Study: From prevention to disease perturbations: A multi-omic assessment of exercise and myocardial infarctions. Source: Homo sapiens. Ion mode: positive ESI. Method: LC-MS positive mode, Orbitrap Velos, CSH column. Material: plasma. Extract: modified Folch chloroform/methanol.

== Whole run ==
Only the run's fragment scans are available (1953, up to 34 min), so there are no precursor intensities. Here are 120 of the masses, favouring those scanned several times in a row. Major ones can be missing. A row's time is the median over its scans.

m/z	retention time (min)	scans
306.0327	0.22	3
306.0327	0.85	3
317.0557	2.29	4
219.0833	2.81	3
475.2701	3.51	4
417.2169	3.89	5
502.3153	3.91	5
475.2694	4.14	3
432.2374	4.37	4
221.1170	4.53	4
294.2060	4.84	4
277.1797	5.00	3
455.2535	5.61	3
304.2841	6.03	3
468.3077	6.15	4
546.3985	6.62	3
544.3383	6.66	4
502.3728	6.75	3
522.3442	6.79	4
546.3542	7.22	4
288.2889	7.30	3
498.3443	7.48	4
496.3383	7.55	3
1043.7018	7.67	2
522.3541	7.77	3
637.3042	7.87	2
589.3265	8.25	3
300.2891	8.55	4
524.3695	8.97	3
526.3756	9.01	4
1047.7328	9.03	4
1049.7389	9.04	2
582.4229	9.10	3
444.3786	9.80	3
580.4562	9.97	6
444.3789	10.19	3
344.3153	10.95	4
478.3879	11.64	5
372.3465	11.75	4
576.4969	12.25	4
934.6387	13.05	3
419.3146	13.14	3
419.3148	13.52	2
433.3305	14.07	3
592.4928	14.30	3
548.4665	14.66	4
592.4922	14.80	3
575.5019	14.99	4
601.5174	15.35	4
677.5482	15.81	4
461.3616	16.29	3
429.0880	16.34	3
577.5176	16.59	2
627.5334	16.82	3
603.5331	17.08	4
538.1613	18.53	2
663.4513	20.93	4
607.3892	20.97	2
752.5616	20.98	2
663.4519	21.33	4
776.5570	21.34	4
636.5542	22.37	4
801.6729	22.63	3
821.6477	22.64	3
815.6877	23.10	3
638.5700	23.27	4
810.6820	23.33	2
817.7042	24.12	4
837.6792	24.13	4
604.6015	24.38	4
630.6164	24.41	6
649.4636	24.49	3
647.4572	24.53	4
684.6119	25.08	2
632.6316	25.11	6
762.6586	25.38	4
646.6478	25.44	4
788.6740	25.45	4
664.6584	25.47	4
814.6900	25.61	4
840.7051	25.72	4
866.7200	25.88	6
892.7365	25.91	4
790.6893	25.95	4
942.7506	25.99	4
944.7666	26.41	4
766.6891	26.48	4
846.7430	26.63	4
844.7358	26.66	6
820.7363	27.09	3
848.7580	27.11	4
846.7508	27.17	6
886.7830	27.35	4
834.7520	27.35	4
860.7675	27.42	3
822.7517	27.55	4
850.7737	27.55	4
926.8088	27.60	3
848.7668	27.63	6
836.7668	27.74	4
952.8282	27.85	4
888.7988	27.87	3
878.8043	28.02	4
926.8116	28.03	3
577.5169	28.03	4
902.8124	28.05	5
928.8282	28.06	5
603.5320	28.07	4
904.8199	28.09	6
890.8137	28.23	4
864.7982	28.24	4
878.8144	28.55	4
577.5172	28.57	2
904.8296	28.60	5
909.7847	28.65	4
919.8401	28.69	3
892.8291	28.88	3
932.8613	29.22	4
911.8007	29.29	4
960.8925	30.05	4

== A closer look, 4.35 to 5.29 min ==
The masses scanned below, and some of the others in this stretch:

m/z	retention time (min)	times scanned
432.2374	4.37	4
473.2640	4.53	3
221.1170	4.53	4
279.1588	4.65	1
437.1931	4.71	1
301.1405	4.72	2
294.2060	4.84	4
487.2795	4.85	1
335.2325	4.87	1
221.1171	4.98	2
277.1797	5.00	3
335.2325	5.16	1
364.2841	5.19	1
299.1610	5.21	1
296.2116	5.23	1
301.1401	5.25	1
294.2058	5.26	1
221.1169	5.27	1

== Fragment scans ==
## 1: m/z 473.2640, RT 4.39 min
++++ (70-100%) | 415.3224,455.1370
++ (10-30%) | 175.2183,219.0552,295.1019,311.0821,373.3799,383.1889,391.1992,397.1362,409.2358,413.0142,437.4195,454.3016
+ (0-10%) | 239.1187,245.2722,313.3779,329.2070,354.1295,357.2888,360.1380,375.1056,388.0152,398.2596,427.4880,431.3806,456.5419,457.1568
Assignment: Ion formula probably C26H37N2O6+. A better scan would help confirm this. Much of the strong signal is not assigned to this ion.

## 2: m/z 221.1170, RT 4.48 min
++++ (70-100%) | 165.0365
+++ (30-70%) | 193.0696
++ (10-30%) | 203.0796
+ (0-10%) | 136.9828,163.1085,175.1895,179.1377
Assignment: Ion formula C13H17O3+; adduct and structure open. A better scan would help confirm this. Much of the strong signal is not assigned to this ion.

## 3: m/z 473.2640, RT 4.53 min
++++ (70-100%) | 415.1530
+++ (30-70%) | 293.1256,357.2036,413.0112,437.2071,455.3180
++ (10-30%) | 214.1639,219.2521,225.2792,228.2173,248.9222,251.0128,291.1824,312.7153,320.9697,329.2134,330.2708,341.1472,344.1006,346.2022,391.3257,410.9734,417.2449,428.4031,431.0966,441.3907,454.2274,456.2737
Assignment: Ion formula probably C26H37N2O6+. A better scan would help confirm this. Much of the strong signal is not assigned to this ion.

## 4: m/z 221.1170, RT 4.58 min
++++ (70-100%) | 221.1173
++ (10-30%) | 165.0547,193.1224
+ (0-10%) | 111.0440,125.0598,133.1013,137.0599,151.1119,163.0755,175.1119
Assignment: Ion formula C13H17O3+; adduct and structure open.
Assigned peaks: 221.1173 = C13H17O3+ (precursor) | 193.1224 = C12H17O2+ (CO lost) | 175.1119 = C12H15O+ (CH2O2 lost) | 165.0547 = C9H9O3+ (C4H8 lost) | 151.1119 = C10H15O+ (C3H2O2 lost) | 137.0599 = C8H9O2+ (C5H8O lost) | 133.1013 = C10H13+ (C3H4O3 lost) | 125.0598 = C7H9O2+ (C6H8O lost)

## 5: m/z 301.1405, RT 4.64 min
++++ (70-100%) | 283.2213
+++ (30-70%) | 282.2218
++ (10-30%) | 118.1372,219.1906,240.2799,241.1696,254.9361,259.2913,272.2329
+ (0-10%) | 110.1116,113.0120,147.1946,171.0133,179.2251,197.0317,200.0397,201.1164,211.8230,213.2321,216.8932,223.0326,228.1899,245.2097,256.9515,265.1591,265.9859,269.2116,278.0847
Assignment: Ion formula C16H22NaO4+; adduct and structure open. Another ion of the same compound would help confirm this.

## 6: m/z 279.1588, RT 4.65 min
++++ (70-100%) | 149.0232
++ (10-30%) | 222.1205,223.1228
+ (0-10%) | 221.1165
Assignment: Likely formula C16H22O4 ([M+H]+, ion C16H23O4+). Class: Benzene and substituted derivatives.
Assigned peaks: 149.0232 = C8H5O3+
Candidates for C16H22O4 [M+H]+, with the chance of each: Dibutyl phthalate, CCCCOC(=O)c1ccccc1C(=O)OCCCC 0.29 | Diisobutyl phthalate, CC(C)COC(=O)c1ccccc1C(=O)OCC(C)C 0.07 | Octyl hydrogen phthalate, CCCCCCCCOC(=O)c1ccccc1C(=O)O 0.05 | something else 0.59

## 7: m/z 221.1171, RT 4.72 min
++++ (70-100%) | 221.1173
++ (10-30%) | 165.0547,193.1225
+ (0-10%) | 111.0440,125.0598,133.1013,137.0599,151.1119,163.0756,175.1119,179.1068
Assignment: Ion formula C13H17O3+; adduct and structure open.
Assigned peaks: 221.1173 = C13H17O3+ (precursor) | 193.1225 = C12H17O2+ (CO lost) | 175.1119 = C12H15O+ (CH2O2 lost) | 165.0547 = C9H9O3+ (C4H8 lost) | 151.1119 = C10H15O+ (C3H2O2 lost) | 137.0599 = C8H9O2+ (C5H8O lost) | 133.1013 = C10H13+ (C3H4O3 lost) | 125.0598 = C7H9O2+ (C6H8O lost)

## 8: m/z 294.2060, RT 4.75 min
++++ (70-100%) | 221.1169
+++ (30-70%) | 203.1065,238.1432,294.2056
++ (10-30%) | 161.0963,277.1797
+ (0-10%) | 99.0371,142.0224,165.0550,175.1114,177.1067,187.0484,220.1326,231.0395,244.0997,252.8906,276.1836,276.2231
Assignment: Ion formula probably C17H28NO3+.
Assigned peaks: 294.2056 = C17H28NO3+ (precursor) | 277.1797 = C17H25O3+ (NH3 lost) | 238.1432 = C13H20NO3+ (C4H8 lost) | 221.1169 = C13H17O3+ (C4H11N lost) | 220.1326 = C13H18NO2+ (C4H10O lost) | 175.1114 = C12H15O+ | 165.0550 = C9H9O3+ | 161.0963 = C11H13O+

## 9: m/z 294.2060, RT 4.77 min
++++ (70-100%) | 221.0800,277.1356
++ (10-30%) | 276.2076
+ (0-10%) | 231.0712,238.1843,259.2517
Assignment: Ion formula probably C17H28NO3+. A better scan would help confirm this. Much of the strong signal is not assigned to this ion.

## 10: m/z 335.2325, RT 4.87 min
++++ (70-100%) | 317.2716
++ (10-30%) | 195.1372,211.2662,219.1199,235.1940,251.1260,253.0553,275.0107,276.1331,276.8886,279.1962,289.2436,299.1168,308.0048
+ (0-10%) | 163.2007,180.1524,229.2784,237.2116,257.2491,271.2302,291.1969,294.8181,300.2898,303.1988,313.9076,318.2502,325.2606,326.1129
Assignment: Ion formula probably C19H31N2O3+. A better scan would help confirm this. Much of the strong signal is not assigned to this ion.

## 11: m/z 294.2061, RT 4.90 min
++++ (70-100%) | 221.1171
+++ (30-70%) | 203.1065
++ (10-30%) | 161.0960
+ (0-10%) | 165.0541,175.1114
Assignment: Ion formula C17H28NO3+; adduct and structure open. Class: Benzene and substituted derivatives.
Assigned peaks: 221.1171 = C13H17O3+ (C4H11N lost) | 175.1114 = C12H15O+ | 165.0541 = C9H9O3+ | 161.0960 = C11H13O+

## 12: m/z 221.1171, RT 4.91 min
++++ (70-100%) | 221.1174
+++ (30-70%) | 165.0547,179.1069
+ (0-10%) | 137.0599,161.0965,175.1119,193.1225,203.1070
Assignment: Ion formula C13H17O3+; adduct and structure open.
Assigned peaks: 221.1174 = C13H17O3+ (precursor) | 203.1070 = C13H15O2+ (H2O lost) | 193.1225 = C12H17O2+ (CO lost) | 179.1069 = C11H15O2+ (C2H2O lost) | 165.0547 = C9H9O3+ (C4H8 lost) | 137.0599 = C8H9O2+ (C5H8O lost)

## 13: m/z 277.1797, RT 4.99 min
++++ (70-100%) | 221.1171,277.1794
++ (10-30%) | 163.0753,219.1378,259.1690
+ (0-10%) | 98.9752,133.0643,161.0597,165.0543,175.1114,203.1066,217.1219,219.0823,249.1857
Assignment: Ion formula C17H25O3+; adduct and structure open.
Assigned peaks: 277.1794 = C17H25O3+ (precursor) | 259.1690 = C17H23O2+ (H2O lost) | 221.1171 = C13H17O3+ (C4H8 lost) | 219.1378 = C14H19O2+ (C3H6O lost) | 203.1066 = C13H15O2+ (C4H10O lost) | 175.1114 = C12H15O+ | 165.0543 = C9H9O3+ | 163.0753 = C10H11O2+ | 161.0597 = C10H9O2+

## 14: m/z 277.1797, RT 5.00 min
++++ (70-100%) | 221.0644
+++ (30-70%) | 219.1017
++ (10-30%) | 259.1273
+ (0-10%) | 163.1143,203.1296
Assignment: Ion formula C17H25O3+; adduct and structure open. A better scan would help confirm this. Much of the strong signal is not assigned to this ion.

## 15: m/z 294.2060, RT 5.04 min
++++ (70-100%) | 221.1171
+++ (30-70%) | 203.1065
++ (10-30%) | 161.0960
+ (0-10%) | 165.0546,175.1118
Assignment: Ion formula C17H28NO3+; adduct and structure open. Class: Benzene and substituted derivatives.
Assigned peaks: 221.1171 = C13H17O3+ (C4H11N lost) | 161.0960 = C11H13O+

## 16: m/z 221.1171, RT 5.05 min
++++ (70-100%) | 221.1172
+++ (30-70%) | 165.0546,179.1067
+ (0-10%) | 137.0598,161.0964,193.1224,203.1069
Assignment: Ion formula C13H17O3+; adduct and structure open.
Assigned peaks: 221.1172 = C13H17O3+ (precursor) | 203.1069 = C13H15O2+ (H2O lost) | 193.1224 = C12H17O2+ (CO lost) | 179.1067 = C11H15O2+ (C2H2O lost) | 165.0546 = C9H9O3+ (C4H8 lost)

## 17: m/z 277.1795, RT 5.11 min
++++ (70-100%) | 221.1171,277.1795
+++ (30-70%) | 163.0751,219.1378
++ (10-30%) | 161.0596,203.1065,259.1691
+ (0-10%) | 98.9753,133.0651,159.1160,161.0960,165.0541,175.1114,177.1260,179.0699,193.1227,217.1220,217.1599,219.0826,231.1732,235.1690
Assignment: Ion formula C17H25O3+; adduct and structure open.
Assigned peaks: 277.1795 = C17H25O3+ (precursor) | 259.1691 = C17H23O2+ (H2O lost) | 235.1690 = C15H23O2+ (C2H2O lost) | 221.1171 = C13H17O3+ (C4H8 lost) | 219.1378 = C14H19O2+ (C3H6O lost) | 217.1220 = C14H17O2+ (C3H8O lost) | 203.1065 = C13H15O2+ (C4H10O lost) | 179.0699 = C10H11O3+ (C7H14 lost) | 175.1114 = C12H15O+ | 165.0541 = C9H9O3+ | 163.0751 = C10H11O2+ | 161.0960 = C11H13O+ | 161.0596 = C10H9O2+

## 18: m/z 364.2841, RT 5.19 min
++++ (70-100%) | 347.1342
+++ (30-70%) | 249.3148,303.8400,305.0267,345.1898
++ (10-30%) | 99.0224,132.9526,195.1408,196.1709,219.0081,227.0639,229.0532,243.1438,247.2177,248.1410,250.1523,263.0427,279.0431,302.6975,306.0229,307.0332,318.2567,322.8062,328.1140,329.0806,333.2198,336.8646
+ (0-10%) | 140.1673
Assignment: Ion formula probably C22H38NO3+. Much of the strong signal is not assigned to this ion.

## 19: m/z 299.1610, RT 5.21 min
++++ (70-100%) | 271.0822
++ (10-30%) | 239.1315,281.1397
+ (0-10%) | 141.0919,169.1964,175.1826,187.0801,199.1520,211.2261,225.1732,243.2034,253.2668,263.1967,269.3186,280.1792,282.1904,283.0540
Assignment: Ion formula C17H24NaO3+; adduct and structure open. Another ion of the same compound would help confirm this. Much of the strong signal is not assigned to this ion.

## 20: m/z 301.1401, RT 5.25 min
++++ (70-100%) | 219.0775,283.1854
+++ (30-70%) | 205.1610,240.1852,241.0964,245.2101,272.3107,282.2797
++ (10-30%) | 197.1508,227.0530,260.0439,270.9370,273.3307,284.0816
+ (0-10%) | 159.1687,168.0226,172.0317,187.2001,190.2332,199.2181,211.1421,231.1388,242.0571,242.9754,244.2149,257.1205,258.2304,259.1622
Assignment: Ion formula probably C16H22NaO4+.

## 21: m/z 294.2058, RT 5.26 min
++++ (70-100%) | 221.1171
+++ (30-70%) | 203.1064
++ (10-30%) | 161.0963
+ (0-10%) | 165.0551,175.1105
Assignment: Ion formula C17H28NO3+; adduct and structure open. Class: Benzene and substituted derivatives.
Assigned peaks: 221.1171 = C13H17O3+ (C4H11N lost) | 161.0963 = C11H13O+

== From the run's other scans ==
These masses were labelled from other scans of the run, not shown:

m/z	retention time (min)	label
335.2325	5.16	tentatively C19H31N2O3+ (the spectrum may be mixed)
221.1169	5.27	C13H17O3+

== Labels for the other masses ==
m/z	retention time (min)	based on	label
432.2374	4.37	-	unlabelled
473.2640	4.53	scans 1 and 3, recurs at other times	tentatively C26H37N2O6+ (the spectrum may be mixed) (perhaps background, or a peak's tail)
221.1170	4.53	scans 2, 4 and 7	probably C13H17O3+ (the spectrum may be mixed)
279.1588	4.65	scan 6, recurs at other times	probably C16H22O4 [M+H]+ (perhaps background, or a peak's tail)
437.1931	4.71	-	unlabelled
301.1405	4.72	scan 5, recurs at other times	probably C16H22NaO4+ (perhaps background, or a peak's tail)
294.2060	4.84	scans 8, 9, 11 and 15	tentatively C17H28NO3+
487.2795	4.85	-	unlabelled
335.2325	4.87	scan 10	tentatively C19H31N2O3+ (the spectrum may be mixed)
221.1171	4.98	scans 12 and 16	C13H17O3+
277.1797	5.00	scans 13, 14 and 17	C17H25O3+
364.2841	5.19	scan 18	tentatively C22H38NO3+ (the spectrum may be mixed)
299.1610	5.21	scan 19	probably C17H24NaO3+ (the spectrum may be mixed)
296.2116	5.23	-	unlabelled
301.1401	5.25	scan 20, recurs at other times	tentatively C16H22NaO4+ (perhaps background, or a peak's tail)
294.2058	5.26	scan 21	C17H28NO3+